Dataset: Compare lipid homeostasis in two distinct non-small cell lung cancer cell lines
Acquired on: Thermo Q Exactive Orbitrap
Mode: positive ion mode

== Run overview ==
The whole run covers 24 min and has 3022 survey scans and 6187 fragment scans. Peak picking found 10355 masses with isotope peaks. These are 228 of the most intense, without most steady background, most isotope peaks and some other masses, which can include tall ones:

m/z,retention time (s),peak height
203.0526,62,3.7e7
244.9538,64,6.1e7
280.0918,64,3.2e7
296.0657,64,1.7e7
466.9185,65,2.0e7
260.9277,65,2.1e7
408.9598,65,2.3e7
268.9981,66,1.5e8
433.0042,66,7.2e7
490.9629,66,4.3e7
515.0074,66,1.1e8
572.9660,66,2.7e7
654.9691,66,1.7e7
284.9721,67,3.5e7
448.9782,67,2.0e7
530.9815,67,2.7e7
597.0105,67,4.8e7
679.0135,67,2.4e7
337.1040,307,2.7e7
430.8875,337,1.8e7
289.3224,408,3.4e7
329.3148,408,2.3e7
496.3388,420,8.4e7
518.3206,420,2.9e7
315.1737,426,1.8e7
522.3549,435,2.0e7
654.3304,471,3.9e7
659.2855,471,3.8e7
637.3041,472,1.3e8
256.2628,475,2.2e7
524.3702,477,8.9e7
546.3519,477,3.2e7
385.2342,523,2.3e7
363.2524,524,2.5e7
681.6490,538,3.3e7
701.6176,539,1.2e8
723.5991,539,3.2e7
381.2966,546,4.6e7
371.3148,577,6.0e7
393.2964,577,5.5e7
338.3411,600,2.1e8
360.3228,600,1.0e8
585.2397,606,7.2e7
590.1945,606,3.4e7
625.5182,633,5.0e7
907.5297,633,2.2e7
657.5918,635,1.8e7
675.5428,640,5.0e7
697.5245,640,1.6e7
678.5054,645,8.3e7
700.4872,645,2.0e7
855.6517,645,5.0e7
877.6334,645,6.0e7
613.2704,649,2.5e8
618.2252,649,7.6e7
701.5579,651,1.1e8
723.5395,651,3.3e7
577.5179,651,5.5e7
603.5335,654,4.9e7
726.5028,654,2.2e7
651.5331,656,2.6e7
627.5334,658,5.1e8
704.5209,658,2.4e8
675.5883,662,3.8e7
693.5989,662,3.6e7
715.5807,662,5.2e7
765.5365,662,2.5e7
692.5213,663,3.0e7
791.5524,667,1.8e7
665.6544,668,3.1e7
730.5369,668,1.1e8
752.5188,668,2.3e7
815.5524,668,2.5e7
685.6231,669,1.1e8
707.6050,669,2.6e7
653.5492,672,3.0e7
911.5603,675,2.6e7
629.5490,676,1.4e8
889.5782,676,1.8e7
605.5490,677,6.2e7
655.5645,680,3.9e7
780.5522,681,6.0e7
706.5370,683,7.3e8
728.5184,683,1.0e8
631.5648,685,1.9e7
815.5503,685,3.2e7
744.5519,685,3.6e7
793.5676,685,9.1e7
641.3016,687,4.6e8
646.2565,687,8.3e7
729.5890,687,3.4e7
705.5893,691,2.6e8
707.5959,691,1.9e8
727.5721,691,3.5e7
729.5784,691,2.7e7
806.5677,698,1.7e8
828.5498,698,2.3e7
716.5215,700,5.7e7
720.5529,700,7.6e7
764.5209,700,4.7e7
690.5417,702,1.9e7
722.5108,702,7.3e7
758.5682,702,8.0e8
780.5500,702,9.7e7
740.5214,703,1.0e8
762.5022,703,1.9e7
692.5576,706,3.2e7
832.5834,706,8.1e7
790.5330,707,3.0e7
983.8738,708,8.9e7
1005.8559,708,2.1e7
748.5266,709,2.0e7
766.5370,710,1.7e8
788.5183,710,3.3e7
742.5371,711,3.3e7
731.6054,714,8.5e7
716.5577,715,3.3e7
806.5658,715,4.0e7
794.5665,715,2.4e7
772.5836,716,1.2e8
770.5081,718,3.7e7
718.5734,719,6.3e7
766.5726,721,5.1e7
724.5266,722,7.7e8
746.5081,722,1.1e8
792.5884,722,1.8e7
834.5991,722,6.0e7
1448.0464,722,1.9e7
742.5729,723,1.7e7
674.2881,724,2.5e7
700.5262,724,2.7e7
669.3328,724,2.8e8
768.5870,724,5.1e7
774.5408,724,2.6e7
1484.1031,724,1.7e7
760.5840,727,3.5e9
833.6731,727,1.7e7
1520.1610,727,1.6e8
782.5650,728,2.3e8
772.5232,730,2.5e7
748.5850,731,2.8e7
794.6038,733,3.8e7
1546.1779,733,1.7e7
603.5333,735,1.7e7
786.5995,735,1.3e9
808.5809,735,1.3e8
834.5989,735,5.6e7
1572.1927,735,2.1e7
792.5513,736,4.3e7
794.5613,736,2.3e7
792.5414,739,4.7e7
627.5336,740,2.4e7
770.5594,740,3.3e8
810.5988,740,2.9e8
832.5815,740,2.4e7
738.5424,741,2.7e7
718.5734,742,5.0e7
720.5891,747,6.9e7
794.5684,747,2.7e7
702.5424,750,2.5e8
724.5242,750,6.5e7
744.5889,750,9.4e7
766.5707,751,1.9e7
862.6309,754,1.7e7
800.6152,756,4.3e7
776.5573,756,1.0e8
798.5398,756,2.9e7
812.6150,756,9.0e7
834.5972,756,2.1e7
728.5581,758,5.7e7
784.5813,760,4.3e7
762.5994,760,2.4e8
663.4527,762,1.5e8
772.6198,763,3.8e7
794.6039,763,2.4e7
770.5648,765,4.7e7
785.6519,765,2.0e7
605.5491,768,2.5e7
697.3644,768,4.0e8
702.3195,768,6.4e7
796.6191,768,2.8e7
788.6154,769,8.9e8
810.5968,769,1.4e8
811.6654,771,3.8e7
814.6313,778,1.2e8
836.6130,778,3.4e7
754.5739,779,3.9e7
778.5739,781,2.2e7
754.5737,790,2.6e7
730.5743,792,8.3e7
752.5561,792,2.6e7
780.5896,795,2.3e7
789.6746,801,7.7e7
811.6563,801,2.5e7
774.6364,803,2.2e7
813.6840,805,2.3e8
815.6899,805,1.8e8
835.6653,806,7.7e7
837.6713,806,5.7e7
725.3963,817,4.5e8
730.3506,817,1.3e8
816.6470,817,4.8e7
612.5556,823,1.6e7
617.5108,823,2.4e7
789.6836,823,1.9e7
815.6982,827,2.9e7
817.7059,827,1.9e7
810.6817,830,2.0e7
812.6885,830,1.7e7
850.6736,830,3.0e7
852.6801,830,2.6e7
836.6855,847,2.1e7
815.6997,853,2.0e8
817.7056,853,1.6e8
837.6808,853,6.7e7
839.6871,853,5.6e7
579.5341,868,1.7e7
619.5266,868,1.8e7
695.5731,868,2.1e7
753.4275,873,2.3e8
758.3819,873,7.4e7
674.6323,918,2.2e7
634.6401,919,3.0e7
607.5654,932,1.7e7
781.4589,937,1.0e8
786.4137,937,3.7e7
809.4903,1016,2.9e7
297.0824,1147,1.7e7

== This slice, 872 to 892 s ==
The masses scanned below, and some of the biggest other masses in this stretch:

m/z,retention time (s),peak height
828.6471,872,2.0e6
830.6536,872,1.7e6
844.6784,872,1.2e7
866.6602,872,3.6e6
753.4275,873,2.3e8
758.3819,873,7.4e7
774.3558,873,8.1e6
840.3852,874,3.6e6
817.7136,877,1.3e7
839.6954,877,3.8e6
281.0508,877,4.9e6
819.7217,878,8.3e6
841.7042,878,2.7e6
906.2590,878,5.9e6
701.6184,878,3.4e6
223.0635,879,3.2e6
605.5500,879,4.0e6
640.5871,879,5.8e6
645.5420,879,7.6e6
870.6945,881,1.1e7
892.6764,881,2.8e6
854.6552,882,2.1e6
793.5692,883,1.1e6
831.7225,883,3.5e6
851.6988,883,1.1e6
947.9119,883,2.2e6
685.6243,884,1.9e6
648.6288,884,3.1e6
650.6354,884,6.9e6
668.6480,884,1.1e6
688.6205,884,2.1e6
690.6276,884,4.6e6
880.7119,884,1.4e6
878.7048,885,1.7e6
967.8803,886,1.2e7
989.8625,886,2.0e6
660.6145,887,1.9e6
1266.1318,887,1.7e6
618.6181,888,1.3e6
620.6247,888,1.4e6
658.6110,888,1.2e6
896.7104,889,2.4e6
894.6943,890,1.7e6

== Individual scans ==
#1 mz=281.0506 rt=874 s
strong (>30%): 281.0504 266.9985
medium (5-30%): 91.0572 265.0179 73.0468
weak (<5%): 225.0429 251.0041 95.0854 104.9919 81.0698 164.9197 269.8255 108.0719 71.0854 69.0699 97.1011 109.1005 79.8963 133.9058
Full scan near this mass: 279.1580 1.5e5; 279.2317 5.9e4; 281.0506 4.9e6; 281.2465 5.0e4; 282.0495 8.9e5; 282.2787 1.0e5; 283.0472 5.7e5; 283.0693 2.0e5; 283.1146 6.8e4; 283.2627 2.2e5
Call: Reads as siloxane background ion. Confidence 0.95.

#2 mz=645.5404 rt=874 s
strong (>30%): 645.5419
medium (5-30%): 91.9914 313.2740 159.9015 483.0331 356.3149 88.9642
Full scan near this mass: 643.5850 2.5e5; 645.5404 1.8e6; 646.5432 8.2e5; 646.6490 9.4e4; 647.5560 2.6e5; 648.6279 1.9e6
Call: Composition C39H74NaO5+; not identified further. Another ion of the same compound would help confirm this.

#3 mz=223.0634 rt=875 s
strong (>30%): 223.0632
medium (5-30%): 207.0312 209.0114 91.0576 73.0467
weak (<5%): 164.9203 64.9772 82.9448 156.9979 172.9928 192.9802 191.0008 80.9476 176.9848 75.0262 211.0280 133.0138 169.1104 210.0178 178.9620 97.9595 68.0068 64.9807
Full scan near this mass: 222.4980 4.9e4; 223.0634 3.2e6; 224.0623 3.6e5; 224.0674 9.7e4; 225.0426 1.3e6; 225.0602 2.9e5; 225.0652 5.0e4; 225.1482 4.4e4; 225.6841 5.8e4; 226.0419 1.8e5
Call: Reads as siloxane background ion. Confidence 0.95.

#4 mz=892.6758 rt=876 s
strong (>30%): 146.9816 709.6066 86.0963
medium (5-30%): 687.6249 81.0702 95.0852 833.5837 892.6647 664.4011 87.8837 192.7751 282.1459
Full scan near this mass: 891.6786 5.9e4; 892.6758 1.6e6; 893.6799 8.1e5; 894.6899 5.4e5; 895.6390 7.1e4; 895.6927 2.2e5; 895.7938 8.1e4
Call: Likely formula C50H96NO8P ([M+Na]+, ion C50H96NNaO8P+). This scan alone may not settle the call. Confidence 0.80.
Fragment ions: 81.0702: C6H9+; 86.0963: C5H12N+; 95.0852: C7H11+; 146.9816: C2H5NaO4P+; 892.6647: precursor

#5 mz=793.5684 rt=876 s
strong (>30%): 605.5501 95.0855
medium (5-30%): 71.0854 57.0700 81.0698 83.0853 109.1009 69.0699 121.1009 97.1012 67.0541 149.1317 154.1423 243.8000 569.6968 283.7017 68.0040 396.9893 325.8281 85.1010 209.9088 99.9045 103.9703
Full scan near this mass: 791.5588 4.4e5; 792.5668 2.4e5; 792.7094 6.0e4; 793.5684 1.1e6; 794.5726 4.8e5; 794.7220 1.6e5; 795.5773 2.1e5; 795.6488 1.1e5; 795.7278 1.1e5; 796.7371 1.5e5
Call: Fragments with one fitting formula: 149.1317 C11H17+, 121.1009 C9H13+, 109.1009 C8H13+, 97.1012 C7H13+, 95.0855 C7H11+, 85.1010 C6H13+, 83.0853 C6H11+, 81.0698 C6H9+, 71.0854 C5H11+, 69.0699 C5H9+, 67.0541 C5H7+, 57.0700 C4H9+.

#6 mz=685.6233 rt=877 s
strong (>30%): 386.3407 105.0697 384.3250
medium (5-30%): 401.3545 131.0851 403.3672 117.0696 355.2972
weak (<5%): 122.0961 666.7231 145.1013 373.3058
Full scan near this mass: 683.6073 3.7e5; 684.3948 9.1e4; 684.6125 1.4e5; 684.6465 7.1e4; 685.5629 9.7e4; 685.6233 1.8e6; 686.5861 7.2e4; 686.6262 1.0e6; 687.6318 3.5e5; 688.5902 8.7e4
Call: Tentative composition C44H81N2O3+. Confidence 0.67.
Chance of each structure for C44H80N2O3 [M+H]+: CCCCCCCCCCCCCCCCCC(=O)NCc1cccc(CNC(=O)CCCCCCCCCCC(O)CCCCCC)c1 0.15; CCCCCCCCCCCCCCCCCC(=O)NCc1ccc(CNC(=O)CCCCCCCCCCC(O)CCCCCC)cc1 (in silico) 0.04; none of these 0.81
Fragment ions: 105.0697: C8H9+; 117.0696: C9H9+; 122.0961: C8H12N+; 131.0851: C10H11+; 145.1013: C11H13+; 384.3250: C26H42NO+; 386.3407: C26H44NO+; 403.3672: C26H47N2O+

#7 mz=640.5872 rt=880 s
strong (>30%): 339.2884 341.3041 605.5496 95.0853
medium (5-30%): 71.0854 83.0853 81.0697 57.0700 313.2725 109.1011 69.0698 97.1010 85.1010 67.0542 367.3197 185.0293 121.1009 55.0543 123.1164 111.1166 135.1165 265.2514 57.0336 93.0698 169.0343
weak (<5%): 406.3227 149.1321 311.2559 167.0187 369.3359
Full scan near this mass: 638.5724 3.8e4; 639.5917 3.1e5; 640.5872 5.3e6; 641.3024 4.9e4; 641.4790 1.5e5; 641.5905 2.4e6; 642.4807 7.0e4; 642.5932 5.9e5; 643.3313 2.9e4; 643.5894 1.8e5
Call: diacylglycerol; DG 18:0_18:1; C39H74O5; [M+NH4]+.
Fragment ions: 55.0543: C4H7+; 57.0336: C3H5O+; 57.0700: C4H9+; 67.0542: C5H7+; 69.0698: C5H9+; 71.0854: C5H11+; 81.0697: C6H9+; 83.0853: C6H11+; 85.1010: C6H13+; 93.0698: C7H9+; 95.0853: C7H11+; 97.1010: C7H13+; 109.1011: C8H13+; 111.1166: C8H15+; 121.1009: C9H13+; 123.1164: C9H15+; 135.1165: C10H15+; 149.1321: C11H17+; 265.2514: C18H33O+; 313.2725: C19H37O3+; 339.2884: C21H39O3+; 341.3041: C21H41O3+; 367.3197: C23H43O3+; 369.3359: C23H45O3+; 605.5496: C39H73O4+ (loss of H2O + NH3)

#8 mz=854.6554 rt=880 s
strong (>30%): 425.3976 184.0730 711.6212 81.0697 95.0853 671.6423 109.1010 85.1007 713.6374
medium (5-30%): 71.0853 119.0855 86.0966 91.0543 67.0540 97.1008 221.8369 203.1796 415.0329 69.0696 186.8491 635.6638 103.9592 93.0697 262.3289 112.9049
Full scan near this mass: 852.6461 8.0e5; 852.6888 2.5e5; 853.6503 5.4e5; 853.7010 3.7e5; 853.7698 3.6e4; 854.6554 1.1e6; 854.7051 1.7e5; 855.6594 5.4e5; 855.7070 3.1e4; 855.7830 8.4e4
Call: Precursor loses C2H8NO4P to 713.6374. Fragments with one fitting formula: 119.0855 C9H11+, 109.1010 C8H13+, 97.1008 C7H13+, 95.0853 C7H11+, 93.0697 C7H9+, 91.0543 C7H7+, 86.0966 C5H12N+, 85.1007 C6H13+, 81.0697 C6H9+, 71.0853 C5H11+, 69.0696 C5H9+, 67.0540 C5H7+.

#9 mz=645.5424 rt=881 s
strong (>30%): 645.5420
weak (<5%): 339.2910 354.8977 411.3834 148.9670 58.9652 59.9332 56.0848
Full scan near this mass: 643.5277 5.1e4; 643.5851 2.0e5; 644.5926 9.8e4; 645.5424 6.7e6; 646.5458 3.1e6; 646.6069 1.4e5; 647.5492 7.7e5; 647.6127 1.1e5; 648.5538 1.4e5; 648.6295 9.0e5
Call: Appears at about the same time as scan 7, and the two masses fit one molecule, C39H74O5, as [M+NH4]+ there and [M+Na]+ here. That would make the ion C39H74NaO5+.

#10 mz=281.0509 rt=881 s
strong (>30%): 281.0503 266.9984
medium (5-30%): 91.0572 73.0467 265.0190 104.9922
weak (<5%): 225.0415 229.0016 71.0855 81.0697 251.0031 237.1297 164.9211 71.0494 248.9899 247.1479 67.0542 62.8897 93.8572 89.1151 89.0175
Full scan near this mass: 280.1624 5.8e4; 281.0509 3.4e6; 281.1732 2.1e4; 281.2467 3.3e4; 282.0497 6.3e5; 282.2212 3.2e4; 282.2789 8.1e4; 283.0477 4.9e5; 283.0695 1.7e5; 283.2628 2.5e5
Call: Reads as siloxane background ion. Confidence 0.95.

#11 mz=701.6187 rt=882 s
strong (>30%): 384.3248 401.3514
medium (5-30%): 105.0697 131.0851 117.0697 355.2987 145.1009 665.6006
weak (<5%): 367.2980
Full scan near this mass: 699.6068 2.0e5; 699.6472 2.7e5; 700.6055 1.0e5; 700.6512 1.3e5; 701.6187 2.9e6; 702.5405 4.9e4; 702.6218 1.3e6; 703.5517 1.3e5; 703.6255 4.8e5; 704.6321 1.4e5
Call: Tentative composition C44H81N2O4+. Confidence 0.67. Likely class: Fatty Acyls.
Chance of each structure for C44H80N2O4 [M+H]+: CCCCCCC(O)CCCCCCCCCCC(=O)NCc1cccc(CNC(=O)CCCCCCCCCCC(O)CCCCCC)c1 0.47; none of these 0.53
Fragment ions: 105.0697: C8H9+; 117.0697: C9H9+; 131.0851: C10H11+; 145.1009: C11H13+; 355.2987: C25H39O+; 367.2980: C26H39O+; 384.3248: C26H42NO+; 401.3514: C26H45N2O+

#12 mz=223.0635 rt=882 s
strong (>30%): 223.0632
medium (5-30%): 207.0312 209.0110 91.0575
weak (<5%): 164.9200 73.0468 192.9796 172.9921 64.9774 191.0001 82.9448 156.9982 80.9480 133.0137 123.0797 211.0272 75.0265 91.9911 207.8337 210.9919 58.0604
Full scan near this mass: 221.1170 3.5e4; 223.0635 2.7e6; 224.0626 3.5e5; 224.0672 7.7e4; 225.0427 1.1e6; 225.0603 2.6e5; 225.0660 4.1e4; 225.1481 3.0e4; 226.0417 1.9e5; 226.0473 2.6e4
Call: Reads as siloxane background ion. Confidence 0.95.

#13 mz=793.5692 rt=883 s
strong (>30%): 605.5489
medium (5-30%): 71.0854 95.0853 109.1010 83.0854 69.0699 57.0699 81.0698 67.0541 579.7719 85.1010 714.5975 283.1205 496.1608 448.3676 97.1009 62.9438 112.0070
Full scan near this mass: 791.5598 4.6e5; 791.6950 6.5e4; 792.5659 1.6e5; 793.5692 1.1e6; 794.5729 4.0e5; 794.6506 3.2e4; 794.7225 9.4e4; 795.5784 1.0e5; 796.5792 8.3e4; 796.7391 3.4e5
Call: Fragments with one fitting formula: 109.1010 C8H13+, 97.1009 C7H13+, 95.0853 C7H11+, 85.1010 C6H13+, 83.0854 C6H11+, 81.0698 C6H9+, 71.0854 C5H11+, 69.0699 C5H9+, 67.0541 C5H7+, 57.0699 C4H9+.

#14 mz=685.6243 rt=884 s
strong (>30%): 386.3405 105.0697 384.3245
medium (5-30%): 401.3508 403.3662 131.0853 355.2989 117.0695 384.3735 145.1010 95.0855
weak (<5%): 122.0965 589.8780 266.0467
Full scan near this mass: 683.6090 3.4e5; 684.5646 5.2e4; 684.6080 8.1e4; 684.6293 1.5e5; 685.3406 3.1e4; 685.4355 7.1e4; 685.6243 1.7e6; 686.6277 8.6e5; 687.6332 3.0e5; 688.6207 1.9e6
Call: Tentative composition C44H81N2O3+. Confidence 0.67.
Chance of each structure for C44H80N2O3 [M+H]+: CCCCCCCCCCCCCCCCCC(=O)NCc1cccc(CNC(=O)CCCCCCCCCCC(O)CCCCCC)c1 0.15; CCCCCCCCCCCCCCCCCC(=O)NCc1ccc(CNC(=O)CCCCCCCCCCC(O)CCCCCC)cc1 (in silico) 0.04; none of these 0.81
Fragment ions: 95.0855: C7H11+; 105.0697: C8H9+; 117.0695: C9H9+; 122.0965: C8H12N+; 131.0853: C10H11+; 145.1010: C11H13+; 355.2989: C25H39O+; 384.3245: C26H42NO+; 386.3405: C26H44NO+; 401.3508: C26H45N2O+; 403.3662: C26H47N2O+

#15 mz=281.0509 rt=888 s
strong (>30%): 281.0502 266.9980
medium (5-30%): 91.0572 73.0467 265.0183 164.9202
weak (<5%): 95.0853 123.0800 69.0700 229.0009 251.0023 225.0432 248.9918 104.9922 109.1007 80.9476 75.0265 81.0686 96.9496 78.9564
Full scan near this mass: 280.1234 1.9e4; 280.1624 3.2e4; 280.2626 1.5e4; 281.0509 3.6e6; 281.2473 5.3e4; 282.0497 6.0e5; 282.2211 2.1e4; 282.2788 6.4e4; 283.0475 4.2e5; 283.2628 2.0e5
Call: Reads as siloxane background ion. Confidence 0.95.

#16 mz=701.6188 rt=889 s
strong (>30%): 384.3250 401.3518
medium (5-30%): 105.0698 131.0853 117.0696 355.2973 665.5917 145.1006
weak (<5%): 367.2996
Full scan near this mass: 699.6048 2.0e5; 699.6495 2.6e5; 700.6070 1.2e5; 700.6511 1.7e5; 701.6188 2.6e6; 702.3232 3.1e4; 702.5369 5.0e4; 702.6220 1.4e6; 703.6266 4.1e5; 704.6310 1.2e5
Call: Tentative composition C44H81N2O4+. Confidence 0.67. Likely class: Fatty Acyls.
Chance of each structure for C44H80N2O4 [M+H]+: CCCCCCC(O)CCCCCCCCCCC(=O)NCc1cccc(CNC(=O)CCCCCCCCCCC(O)CCCCCC)c1 0.47; none of these 0.53
Fragment ions: 105.0698: C8H9+; 117.0696: C9H9+; 131.0853: C10H11+; 145.1006: C11H13+; 367.2996: C26H39O+; 384.3250: C26H42NO+; 401.3518: C26H45N2O+

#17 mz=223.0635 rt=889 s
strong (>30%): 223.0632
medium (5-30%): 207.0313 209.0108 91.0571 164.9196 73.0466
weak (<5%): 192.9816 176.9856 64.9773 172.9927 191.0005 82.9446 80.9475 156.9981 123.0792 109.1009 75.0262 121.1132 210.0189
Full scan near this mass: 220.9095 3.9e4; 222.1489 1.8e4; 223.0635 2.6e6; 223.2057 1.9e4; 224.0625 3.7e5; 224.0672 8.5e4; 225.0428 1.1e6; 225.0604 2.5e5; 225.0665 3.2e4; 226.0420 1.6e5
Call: Reads as siloxane background ion. Confidence 0.95.

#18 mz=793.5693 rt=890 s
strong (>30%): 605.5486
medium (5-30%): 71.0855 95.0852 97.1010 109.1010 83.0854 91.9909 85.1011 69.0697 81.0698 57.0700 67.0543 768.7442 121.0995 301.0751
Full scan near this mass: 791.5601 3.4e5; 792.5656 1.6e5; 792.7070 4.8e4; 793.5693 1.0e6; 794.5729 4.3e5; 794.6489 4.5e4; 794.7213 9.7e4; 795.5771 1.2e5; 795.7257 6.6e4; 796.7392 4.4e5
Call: Fragments with one fitting formula: 109.1010 C8H13+, 97.1010 C7H13+, 95.0852 C7H11+, 85.1011 C6H13+, 83.0854 C6H11+, 81.0698 C6H9+, 71.0855 C5H11+, 69.0697 C5H9+, 67.0543 C5H7+, 57.0700 C4H9+.

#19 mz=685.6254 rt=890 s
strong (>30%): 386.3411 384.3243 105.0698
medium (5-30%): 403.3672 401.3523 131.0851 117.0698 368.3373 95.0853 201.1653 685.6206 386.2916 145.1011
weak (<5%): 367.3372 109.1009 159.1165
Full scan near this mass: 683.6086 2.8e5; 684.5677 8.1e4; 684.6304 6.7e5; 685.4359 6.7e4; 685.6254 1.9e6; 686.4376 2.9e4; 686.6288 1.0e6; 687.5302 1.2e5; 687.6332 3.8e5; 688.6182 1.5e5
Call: Tentative composition C44H81N2O3+. Confidence 0.67.
Chance of each structure for C44H80N2O3 [M+H]+: CCCCCCCCCCCCCCCCCC(=O)NCc1cccc(CNC(=O)CCCCCCCCCCC(O)CCCCCC)c1 0.15; CCCCCCCCCCCCCCCCCC(=O)NCc1ccc(CNC(=O)CCCCCCCCCCC(O)CCCCCC)cc1 (in silico) 0.04; none of these 0.81
Fragment ions: 95.0853: C7H11+; 105.0698: C8H9+; 109.1009: C8H13+; 117.0698: C9H9+; 131.0851: C10H11+; 145.1011: C11H13+; 159.1165: C12H15+; 384.3243: C26H42NO+; 386.3411: C26H44NO+; 401.3523: C26H45N2O+; 403.3672: C26H47N2O+; 685.6206: precursor

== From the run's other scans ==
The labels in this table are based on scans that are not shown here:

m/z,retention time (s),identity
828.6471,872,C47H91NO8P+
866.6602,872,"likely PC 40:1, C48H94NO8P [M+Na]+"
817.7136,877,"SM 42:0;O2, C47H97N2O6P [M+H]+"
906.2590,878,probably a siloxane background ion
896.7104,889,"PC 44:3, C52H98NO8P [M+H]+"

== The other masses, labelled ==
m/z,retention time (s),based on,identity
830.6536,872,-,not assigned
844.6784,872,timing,probably [M+H]+ of the molecule that gives 866.6602 (likely PC 40:1)
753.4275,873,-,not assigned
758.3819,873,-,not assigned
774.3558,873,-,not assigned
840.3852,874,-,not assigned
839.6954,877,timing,probably [M+Na]+ of the molecule that gives 817.7136 (SM 42:0;O2)
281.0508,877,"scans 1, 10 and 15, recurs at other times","probably a siloxane background ion (perhaps background, or a peak's tail)"
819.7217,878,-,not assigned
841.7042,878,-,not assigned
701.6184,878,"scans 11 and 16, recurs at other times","tentatively C44H81N2O4+ (perhaps background, or a peak's tail)"
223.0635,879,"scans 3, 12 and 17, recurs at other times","probably a siloxane background ion (perhaps background, or a peak's tail)"
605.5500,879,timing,probably [M+H-H2O]+ of the molecule that gives 640.5871 (DG 18:0_18:1)
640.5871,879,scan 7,"DG 18:0_18:1, C39H74O5 [M+NH4]+"
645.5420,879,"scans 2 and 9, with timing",probably [M+Na]+ of the molecule that gives 640.5871 (DG 18:0_18:1)
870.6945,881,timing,probably [M+H]+ of the molecule that gives 892.6764 (C50H96NO8P)
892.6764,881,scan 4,probably C50H96NO8P [M+Na]+
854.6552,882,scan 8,not assigned
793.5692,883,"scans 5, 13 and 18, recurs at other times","not assigned (perhaps background, or a peak's tail)"
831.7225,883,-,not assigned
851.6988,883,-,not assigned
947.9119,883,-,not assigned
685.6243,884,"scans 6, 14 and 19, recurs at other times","tentatively C44H81N2O3+ (perhaps background, or a peak's tail)"
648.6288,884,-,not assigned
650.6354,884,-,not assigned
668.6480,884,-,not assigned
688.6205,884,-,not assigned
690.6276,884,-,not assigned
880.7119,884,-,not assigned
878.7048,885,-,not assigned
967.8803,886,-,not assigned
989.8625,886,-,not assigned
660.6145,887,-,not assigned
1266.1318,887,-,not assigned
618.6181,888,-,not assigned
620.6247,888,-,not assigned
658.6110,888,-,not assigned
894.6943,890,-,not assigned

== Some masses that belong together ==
- At 872 s, 2 masses probably come from one molecule, likely PC 40:1 (C48H94NO8P): 866.6602 [M+Na]+ and 844.6784 [M+H]+.
- At 877 s, 2 masses probably come from one molecule, SM 42:0;O2 (C47H97N2O6P): 817.7136 [M+H]+ and 839.6954 [M+Na]+.
- At 879 s, 3 masses probably come from one molecule, DG 18:0_18:1 (C39H74O5): 640.5871 [M+NH4]+, 645.5420 [M+Na]+ and 605.5500 [M+H-H2O]+.
- At 881 s, 2 masses probably come from one molecule, C50H96NO8P: 892.6764 [M+Na]+ and 870.6945 [M+H]+.